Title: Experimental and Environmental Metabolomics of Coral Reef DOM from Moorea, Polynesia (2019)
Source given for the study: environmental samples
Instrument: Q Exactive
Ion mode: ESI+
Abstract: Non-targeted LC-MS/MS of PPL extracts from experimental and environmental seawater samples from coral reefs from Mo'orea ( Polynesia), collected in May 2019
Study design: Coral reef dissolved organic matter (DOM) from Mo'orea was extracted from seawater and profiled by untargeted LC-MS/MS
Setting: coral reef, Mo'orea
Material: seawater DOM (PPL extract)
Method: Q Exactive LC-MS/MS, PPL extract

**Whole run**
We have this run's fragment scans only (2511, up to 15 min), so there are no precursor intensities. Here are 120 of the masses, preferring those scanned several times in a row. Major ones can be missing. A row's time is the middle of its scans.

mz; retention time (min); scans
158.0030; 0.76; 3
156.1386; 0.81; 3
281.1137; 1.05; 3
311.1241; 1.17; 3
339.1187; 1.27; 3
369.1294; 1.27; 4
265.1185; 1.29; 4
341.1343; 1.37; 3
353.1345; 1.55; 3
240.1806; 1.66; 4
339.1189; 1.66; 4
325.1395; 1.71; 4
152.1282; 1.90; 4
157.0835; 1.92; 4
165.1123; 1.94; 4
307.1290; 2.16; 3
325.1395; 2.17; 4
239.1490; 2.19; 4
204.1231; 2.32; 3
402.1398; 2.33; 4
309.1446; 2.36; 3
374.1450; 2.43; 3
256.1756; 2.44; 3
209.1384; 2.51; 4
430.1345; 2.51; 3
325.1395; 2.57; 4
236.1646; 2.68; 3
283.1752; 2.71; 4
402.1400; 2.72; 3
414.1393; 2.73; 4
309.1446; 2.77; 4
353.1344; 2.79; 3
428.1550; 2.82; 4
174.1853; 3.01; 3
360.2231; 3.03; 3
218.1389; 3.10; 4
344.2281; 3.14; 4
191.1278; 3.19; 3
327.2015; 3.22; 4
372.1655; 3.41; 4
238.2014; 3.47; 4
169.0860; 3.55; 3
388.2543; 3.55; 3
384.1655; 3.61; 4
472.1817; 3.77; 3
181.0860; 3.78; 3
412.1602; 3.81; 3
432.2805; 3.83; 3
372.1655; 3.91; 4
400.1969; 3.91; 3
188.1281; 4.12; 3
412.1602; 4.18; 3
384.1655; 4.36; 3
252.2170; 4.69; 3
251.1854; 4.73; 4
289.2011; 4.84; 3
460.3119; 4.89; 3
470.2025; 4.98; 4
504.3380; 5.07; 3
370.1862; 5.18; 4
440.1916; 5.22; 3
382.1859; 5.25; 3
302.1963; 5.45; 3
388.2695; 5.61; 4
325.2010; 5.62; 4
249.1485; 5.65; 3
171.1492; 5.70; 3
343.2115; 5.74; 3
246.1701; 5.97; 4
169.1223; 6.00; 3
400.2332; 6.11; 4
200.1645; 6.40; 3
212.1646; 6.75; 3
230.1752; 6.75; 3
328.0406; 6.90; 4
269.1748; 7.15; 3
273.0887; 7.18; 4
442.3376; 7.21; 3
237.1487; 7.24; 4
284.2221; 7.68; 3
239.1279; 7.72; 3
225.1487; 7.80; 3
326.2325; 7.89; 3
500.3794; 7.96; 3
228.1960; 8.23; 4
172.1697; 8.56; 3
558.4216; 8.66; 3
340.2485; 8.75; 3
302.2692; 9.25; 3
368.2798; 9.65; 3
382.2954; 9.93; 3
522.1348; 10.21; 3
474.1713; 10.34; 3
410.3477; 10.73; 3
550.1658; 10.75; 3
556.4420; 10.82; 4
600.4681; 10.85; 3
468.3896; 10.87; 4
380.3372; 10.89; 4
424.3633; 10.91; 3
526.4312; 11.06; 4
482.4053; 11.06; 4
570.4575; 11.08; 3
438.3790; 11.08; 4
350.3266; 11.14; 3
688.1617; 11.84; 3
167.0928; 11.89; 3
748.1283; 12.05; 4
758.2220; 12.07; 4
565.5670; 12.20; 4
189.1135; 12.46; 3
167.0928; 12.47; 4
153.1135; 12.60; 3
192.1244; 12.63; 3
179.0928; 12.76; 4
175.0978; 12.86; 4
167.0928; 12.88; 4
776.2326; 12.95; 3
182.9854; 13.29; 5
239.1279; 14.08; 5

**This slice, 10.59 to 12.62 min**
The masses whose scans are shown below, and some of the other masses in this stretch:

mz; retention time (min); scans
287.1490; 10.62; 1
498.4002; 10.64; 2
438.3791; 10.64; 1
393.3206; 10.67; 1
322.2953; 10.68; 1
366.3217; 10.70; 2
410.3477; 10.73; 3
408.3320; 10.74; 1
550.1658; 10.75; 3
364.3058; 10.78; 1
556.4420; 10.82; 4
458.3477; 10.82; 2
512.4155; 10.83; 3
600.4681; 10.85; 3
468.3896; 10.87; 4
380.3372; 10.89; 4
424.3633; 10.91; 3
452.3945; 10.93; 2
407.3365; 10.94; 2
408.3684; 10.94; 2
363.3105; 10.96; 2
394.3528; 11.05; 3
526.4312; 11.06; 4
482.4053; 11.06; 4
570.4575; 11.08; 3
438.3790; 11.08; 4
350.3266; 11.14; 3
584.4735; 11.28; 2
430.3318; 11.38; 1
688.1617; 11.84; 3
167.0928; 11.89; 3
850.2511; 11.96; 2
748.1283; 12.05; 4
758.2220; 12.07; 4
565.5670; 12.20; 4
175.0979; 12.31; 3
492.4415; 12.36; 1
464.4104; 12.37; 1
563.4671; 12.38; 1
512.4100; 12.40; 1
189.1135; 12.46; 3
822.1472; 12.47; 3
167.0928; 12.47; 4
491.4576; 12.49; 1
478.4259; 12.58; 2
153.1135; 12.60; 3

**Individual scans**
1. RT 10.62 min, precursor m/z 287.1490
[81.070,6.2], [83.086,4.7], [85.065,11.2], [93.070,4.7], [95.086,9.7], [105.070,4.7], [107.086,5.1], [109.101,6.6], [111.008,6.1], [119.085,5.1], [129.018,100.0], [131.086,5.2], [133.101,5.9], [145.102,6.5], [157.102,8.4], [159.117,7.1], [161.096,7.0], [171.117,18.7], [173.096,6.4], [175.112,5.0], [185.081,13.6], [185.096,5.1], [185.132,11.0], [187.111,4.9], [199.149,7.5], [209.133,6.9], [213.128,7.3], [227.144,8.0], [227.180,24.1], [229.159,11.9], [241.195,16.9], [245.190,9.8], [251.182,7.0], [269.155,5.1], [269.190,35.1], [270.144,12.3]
Composition C14H23O6+; not identified further. Another ion of the same compound would help confirm this. (p = 0.98).
Peaks: 81.070 = C6H9+ | 83.086 = C6H11+ | 85.065 = C5H9O+ | 93.070 = C7H9+ (C7H14O6 lost) | 95.086 = C7H11+ (C7H12O6 lost) | 105.070 = C8H9+ (C6H14O6 lost) | 107.086 = C8H11+ (C6H12O6 lost) | 109.101 = C8H13+ (C6H10O6 lost) | 111.008 = C5H3O3+ (C9H20O3 lost) | 119.085 = C9H11+ (C5H12O6 lost) | 129.018 = C5H5O4+ (C9H18O2 lost) | 131.086 = C10H11+ | 133.101 = C10H13+ (C4H10O6 lost) | 145.102 = C11H13+ | 157.102 = C12H13+ | 159.117 = C12H15+ | 161.096 = C11H13O+ | 171.117 = C13H15+ | 173.096 = C12H13O+ | 175.112 = C12H15O+ | 185.081 = C9H13O4+ (C5H10O2 lost) | 185.096 = C13H13O+ | 187.111 = C13H15O+

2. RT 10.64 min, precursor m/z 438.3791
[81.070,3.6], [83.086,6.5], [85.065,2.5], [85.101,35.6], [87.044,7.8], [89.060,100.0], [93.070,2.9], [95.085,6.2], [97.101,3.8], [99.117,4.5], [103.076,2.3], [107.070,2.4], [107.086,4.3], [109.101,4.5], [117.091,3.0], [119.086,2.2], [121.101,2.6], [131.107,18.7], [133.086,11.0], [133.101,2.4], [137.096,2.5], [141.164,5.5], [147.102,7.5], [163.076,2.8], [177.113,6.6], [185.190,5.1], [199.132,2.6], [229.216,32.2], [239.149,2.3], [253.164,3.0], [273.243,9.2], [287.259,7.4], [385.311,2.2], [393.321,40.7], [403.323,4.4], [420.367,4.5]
Likely formula C23H48O6 ([M+NH4]+, ion C23H52NO6+). (p = 0.97). Likely class: Organooxygen compounds.
Peaks: 83.086 = C6H11+ | 85.101 = C6H13+ | 87.044 = C4H7O2+ | 95.085 = C7H11+ | 99.117 = C7H15+ | 107.086 = C8H11+ | 109.101 = C8H13+ | 131.107 = C7H15O2+ | 141.164 = C10H21+ | 147.102 = C7H15O3+ | 185.190 = C12H25O+ | 229.216 = C14H29O2+ | 393.321 = C21H45O6+ (C2H7N lost)

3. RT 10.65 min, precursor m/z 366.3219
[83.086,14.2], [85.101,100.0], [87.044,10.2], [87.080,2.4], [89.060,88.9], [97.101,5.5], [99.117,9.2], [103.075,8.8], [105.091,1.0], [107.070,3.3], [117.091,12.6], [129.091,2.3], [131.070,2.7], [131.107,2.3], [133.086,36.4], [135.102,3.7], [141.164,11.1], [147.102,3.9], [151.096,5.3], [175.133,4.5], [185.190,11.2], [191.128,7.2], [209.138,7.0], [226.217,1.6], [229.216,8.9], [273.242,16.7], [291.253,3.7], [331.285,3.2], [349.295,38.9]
Likely formula C19H40O5 ([M+NH4]+, ion C19H44NO5+). (p = 0.99). Likely class: Organooxygen compounds.
Peaks: 83.086 = C6H11+ | 85.101 = C6H13+ | 87.044 = C4H7O2+ | 97.101 = C7H13+ | 99.117 = C7H15+ | 103.075 = C5H11O2+ | 117.091 = C6H13O2+ | 141.164 = C10H21+ | 151.096 = C6H15O4+ | 175.133 = C9H19O3+ | 185.190 = C12H25O+ | 191.128 = C9H19O4+ | 209.138 = C9H21O5+ (C10H23N lost) | 273.242 = C16H33O3+ | 349.295 = C19H41O5+ (NH3 lost)

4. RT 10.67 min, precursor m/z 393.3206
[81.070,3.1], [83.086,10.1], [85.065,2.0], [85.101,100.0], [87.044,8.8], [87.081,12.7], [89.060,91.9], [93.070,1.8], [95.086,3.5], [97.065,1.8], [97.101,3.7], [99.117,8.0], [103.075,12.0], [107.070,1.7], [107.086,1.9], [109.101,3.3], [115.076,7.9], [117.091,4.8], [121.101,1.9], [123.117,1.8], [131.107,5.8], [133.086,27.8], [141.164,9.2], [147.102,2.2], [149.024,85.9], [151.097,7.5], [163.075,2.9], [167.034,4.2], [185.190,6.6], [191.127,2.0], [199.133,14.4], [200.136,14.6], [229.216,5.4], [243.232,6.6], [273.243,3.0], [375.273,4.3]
Likely formula C21H44O6 ([M+H]+, ion C21H45O6+). (p = 0.96). Likely class: Organooxygen compounds.
Peaks: 83.086 = C6H11+ | 85.101 = C6H13+ | 87.044 = C4H7O2+ | 87.081 = C5H11O+ | 99.117 = C7H15+ | 103.075 = C5H11O2+ | 115.076 = C6H11O2+ | 117.091 = C6H13O2+ | 131.107 = C7H15O2+ | 141.164 = C10H21+ | 151.097 = C6H15O4+ | 185.190 = C12H25O+ | 199.133 = C11H19O3+ | 229.216 = C14H29O2+ (C7H16O4 lost) | 243.232 = C15H31O2+ (C6H14O4 lost)

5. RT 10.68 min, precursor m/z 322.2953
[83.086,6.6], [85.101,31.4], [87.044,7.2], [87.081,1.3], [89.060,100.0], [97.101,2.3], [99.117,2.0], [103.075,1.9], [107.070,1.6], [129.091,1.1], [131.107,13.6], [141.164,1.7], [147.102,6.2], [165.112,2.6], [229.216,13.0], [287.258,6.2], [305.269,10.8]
Likely formula C17H36O4 ([M+NH4]+, ion C17H40NO4+). (p = 0.99). Likely class: Organooxygen compounds.
Ranked candidates for C17H36O4 [M+NH4]+: CCCCCCCCCCOCCOCCOCC(C)O (in silico) 0.16 | other 0.84
Peaks: 83.086 = C6H11+ | 85.101 = C6H13+ | 87.044 = C4H7O2+ | 131.107 = C7H15O2+ | 147.102 = C7H15O3+ | 229.216 = C14H29O2+ | 287.258 = C17H35O3+ (H2O + NH3 lost) | 305.269 = C17H37O4+ (NH3 lost)

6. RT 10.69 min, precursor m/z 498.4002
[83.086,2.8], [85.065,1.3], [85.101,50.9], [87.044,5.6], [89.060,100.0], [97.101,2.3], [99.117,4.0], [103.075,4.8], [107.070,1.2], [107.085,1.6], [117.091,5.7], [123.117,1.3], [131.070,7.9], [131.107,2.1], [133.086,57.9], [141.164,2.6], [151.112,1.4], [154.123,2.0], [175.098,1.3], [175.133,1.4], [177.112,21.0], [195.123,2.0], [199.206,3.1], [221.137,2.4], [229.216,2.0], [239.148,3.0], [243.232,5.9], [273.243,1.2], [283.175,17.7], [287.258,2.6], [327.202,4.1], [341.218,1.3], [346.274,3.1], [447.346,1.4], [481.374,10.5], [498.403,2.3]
Likely formula C25H52O8 ([M+NH4]+, ion C25H56NO8+). (p = 0.97).
Ranked candidates for C25H52O8 [M+NH4]+: CCCCCCCCCCCOCCOCCOCCOCCOCCOCCOCCO 0.53 | other 0.47
Peaks: 85.101 = C6H13+ | 87.044 = C4H7O2+ | 89.060 = C4H9O2+ | 103.075 = C5H11O2+ | 117.091 = C6H13O2+ | 131.070 = C6H11O3+ | 133.086 = C6H13O3+ | 177.112 = C8H17O4+ | 243.232 = C15H31O2+ | 283.175 = C12H27O7+ | 327.202 = C14H31O8+ (C11H25N lost) | 481.374 = C25H53O8+ (NH3 lost) | 498.403 = C25H56NO8+ (precursor)

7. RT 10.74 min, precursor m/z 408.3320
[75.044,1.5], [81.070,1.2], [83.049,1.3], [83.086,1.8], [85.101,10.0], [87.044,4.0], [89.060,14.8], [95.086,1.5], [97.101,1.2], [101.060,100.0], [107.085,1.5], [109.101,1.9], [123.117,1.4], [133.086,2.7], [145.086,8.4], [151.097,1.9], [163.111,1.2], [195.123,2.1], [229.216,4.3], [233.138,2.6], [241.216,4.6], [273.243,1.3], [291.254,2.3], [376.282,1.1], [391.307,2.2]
Likely formula C21H42O6 ([M+NH4]+, ion C21H46NO6+). (p = 0.99).
Peaks: 85.101 = C6H13+ | 101.060 = C5H9O2+ | 145.086 = C7H13O3+ | 229.216 = C14H29O2+ (C7H17NO4 lost)

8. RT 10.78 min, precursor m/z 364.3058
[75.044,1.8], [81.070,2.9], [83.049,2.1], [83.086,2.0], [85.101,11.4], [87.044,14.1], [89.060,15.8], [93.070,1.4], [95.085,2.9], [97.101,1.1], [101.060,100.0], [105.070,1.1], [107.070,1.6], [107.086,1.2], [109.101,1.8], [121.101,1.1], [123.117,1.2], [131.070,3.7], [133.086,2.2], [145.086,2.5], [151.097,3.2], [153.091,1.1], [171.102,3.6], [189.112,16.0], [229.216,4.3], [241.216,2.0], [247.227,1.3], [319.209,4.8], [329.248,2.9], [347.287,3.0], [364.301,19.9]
Likely formula C19H38O5 ([M+NH4]+, ion C19H42NO5+). (p = 0.96).
Peaks: 85.101 = C6H13+ | 87.044 = C4H7O2+ | 101.060 = C5H9O2+ | 189.112 = C9H17O4+ | 229.216 = C14H29O2+ (C5H13NO3 lost)

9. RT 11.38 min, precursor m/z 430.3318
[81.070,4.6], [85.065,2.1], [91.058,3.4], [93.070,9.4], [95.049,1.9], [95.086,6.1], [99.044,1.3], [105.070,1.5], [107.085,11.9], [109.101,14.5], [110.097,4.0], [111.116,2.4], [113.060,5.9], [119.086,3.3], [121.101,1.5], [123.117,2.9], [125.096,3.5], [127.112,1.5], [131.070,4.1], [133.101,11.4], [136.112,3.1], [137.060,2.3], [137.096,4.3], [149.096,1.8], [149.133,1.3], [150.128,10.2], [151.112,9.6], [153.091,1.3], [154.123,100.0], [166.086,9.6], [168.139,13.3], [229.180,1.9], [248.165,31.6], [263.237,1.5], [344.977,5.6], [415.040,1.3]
Likely formula C27H43NO3 ([M+H]+, ion C27H44NO3+). (p = 0.85).
Peaks: 81.070 = C6H9+ | 93.070 = C7H9+ | 95.086 = C7H11+ | 107.085 = C8H11+ | 109.101 = C8H13+ | 110.097 = C7H12N+ | 113.060 = C6H9O2+ | 131.070 = C6H11O3+ | 133.101 = C10H13+ | 137.096 = C9H13O+ | 150.128 = C10H16N+ | 151.112 = C10H15O+ | 154.123 = C9H16NO+ | 166.086 = C9H12NO2+ | 168.139 = C10H18NO+ | 248.165 = C15H22NO2+ (C12H22O lost)

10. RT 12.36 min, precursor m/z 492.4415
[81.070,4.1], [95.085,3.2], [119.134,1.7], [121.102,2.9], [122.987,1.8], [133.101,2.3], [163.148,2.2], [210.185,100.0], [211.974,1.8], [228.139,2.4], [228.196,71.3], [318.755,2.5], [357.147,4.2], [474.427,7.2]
[M+H]+ of Cer 31:3;O2, C31H57NO3. (p = 0.96).
Peaks: 81.070 = C6H9+ | 210.185 = C13H24NO+ | 228.196 = C13H26NO2+

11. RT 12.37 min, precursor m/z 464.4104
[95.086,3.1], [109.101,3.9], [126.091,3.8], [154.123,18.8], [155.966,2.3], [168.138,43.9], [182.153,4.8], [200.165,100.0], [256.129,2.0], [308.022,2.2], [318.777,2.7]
Composition C29H54NO3+; not identified further. (p = 1.00). Likely class: Carboxylic acids and derivatives.
Peaks: 154.123 = C9H16NO+ | 168.138 = C10H18NO+ | 182.153 = C11H20NO+ | 200.165 = C11H22NO2+

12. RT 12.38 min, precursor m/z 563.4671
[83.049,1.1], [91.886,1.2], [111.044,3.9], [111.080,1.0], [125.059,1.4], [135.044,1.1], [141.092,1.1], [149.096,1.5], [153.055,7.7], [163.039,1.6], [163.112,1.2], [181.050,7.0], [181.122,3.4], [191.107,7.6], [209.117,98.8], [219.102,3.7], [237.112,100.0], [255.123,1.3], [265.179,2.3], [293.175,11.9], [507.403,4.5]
Likely formula C35H62O5 ([M+H]+, ion C35H63O5+). (p = 0.97).
Peaks: 153.055 = C8H9O3+ | 181.050 = C9H9O4+ | 191.107 = C12H15O2+ | 209.117 = C12H17O3+ | 237.112 = C13H17O4+ | 293.175 = C17H25O4+

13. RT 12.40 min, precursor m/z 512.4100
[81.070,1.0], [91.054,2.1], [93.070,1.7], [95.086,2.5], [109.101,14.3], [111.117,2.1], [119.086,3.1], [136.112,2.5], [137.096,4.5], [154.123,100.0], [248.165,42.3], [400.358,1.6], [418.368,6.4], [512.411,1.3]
Composition C33H54NO3+; not identified further. (p = 0.99).
Peaks: 109.101 = C8H13+ | 137.096 = C9H13O+ | 154.123 = C9H16NO+ | 248.165 = C15H22NO2+ | 418.368 = C27H48NO2+ (C6H6O lost) | 512.411 = C33H54NO3+ (precursor)

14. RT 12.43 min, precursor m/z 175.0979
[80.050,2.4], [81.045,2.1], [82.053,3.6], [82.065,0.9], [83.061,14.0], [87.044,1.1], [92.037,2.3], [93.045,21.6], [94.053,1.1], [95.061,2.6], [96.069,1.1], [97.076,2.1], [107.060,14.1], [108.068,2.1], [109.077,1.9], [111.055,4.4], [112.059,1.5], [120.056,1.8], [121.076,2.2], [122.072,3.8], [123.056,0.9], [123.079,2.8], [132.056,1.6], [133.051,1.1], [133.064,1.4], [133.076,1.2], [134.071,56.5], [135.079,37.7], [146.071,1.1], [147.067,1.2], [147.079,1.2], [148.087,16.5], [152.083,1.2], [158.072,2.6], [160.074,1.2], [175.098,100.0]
Composition C9H11N4+; not identified further. (p = 0.97).
Peaks: 80.050 = C5H6N+ (C4H5N3 lost) | 83.061 = C4H7N2+ (C5H4N2 lost) | 93.045 = C5H5N2+ (C4H6N2 lost) | 95.061 = C5H7N2+ (C4H4N2 lost) | 107.060 = C6H7N2+ (C3H4N2 lost) | 122.072 = C6H8N3+ (C3H3N lost) | 134.071 = C7H8N3+ (C2H3N lost) | 135.079 = C7H9N3+• | 148.087 = C8H10N3+ (HCN lost) | 158.072 = C9H8N3+ (NH3 lost) | 175.098 = C9H11N4+ (precursor)

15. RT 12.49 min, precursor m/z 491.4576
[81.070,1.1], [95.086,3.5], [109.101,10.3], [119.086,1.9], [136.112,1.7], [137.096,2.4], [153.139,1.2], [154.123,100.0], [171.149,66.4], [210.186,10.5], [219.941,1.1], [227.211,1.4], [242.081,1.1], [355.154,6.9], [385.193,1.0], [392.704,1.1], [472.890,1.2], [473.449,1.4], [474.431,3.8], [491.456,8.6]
Composition C31H59N2O2+; not identified further. (p = 0.94).
Peaks: 109.101 = C8H13+ | 154.123 = C9H16NO+ | 171.149 = C9H19N2O+ | 210.186 = C13H24NO+ | 491.456 = C31H59N2O2+ (precursor)

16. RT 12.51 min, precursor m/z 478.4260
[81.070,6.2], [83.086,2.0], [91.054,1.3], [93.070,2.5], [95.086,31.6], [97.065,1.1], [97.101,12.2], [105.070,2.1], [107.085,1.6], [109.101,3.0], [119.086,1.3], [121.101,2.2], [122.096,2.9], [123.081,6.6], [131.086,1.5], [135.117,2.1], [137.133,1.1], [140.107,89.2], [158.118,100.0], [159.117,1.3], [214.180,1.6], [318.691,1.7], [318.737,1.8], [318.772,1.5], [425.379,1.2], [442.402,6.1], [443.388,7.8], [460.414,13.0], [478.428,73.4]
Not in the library, but it fragments like FA 22:1 amide of gamma-aminobutyric acid offset by +54.0470 = +C4H6. Likely C30H55NO3, observed as [M+H]+. The formula is firmer than the structure.
Peaks: 81.070 = C6H9+ | 83.086 = C6H11+ | 93.070 = C7H9+ | 95.086 = C7H11+ | 97.101 = C7H13+ | 105.070 = C8H9+ | 107.085 = C8H11+ | 109.101 = C8H13+ | 121.101 = C9H13+ | 135.117 = C10H15+ | 137.133 = C10H17+ | 140.107 = C8H14NO+ | 158.118 = C8H16NO2+ | 159.117 = C12H15+ | 478.428 = C30H56NO3+ (precursor)

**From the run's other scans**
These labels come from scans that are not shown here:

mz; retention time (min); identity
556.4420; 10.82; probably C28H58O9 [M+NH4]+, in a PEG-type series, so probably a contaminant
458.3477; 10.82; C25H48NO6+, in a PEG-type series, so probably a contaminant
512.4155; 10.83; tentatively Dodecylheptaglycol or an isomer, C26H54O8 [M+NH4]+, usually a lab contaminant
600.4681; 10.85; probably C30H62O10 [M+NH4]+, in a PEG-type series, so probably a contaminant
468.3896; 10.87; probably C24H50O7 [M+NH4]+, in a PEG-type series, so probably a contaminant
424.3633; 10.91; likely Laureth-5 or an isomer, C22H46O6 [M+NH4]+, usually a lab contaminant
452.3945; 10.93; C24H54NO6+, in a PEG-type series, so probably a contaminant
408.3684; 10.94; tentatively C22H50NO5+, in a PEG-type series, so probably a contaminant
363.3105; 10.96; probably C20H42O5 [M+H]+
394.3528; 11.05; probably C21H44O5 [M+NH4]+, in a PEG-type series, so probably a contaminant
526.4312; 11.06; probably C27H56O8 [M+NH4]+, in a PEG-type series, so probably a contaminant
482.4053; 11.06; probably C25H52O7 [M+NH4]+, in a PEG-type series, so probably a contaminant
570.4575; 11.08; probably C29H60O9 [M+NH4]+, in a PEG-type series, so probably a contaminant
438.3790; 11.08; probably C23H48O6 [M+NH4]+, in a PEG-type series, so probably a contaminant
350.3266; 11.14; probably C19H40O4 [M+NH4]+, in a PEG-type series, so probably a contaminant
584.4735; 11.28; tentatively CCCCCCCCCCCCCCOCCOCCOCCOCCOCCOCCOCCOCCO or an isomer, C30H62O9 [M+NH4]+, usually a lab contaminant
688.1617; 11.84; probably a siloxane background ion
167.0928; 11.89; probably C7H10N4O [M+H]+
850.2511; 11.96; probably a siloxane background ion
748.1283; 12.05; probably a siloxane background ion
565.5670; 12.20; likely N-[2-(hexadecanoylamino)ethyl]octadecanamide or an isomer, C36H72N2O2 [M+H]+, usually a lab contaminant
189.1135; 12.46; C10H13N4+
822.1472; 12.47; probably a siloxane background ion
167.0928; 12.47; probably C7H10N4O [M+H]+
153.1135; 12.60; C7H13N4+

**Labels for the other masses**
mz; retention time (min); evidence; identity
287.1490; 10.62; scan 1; probably C14H23O6+
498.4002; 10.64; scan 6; probably C25H52O8 [M+NH4]+, in a PEG-type series, so probably a contaminant
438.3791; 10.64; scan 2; probably C23H48O6 [M+NH4]+, in a PEG-type series, so probably a contaminant
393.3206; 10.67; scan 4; probably C21H44O6 [M+H]+
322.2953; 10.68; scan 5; probably C17H36O4 [M+NH4]+, in a PEG-type series, so probably a contaminant
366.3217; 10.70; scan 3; probably C19H40O5 [M+NH4]+, in a PEG-type series, so probably a contaminant
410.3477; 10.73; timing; probably [M+NH4]+ of the molecule that gives 393.3206 (C21H44O6)
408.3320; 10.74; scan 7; probably C21H42O6 [M+NH4]+
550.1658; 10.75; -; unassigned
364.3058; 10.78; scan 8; probably C19H38O5 [M+NH4]+
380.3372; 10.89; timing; probably [M+NH4]+ of the molecule that gives 363.3105 (C20H42O5)
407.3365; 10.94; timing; probably [M+H]+ of the molecule that gives 424.3633 (likely Laureth-5 or an isomer), usually a lab contaminant
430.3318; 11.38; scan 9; probably C27H43NO3 [M+H]+
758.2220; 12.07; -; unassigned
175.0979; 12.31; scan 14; C9H11N4+
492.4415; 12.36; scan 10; Cer 31:3;O2, C31H57NO3 [M+H]+
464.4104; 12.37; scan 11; C29H54NO3+
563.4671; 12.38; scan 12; probably C35H62O5 [M+H]+
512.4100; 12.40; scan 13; C33H54NO3+
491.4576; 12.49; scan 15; C31H59N2O2+
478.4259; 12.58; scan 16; probably C30H55NO3 [M+H]+

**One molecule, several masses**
- At 10.67 min, 2 masses probably come from one molecule, C21H44O6: 393.3206 [M+H]+ and 410.3477 [M+NH4]+.
- At 10.91 min, 2 masses probably come from one molecule, likely Laureth-5 or an isomer (C22H46O6), usually a lab contaminant: 424.3633 [M+NH4]+ and 407.3365 [M+H]+.
- At 10.96 min, 2 masses probably come from one molecule, C20H42O5: 363.3105 [M+H]+ and 380.3372 [M+NH4]+.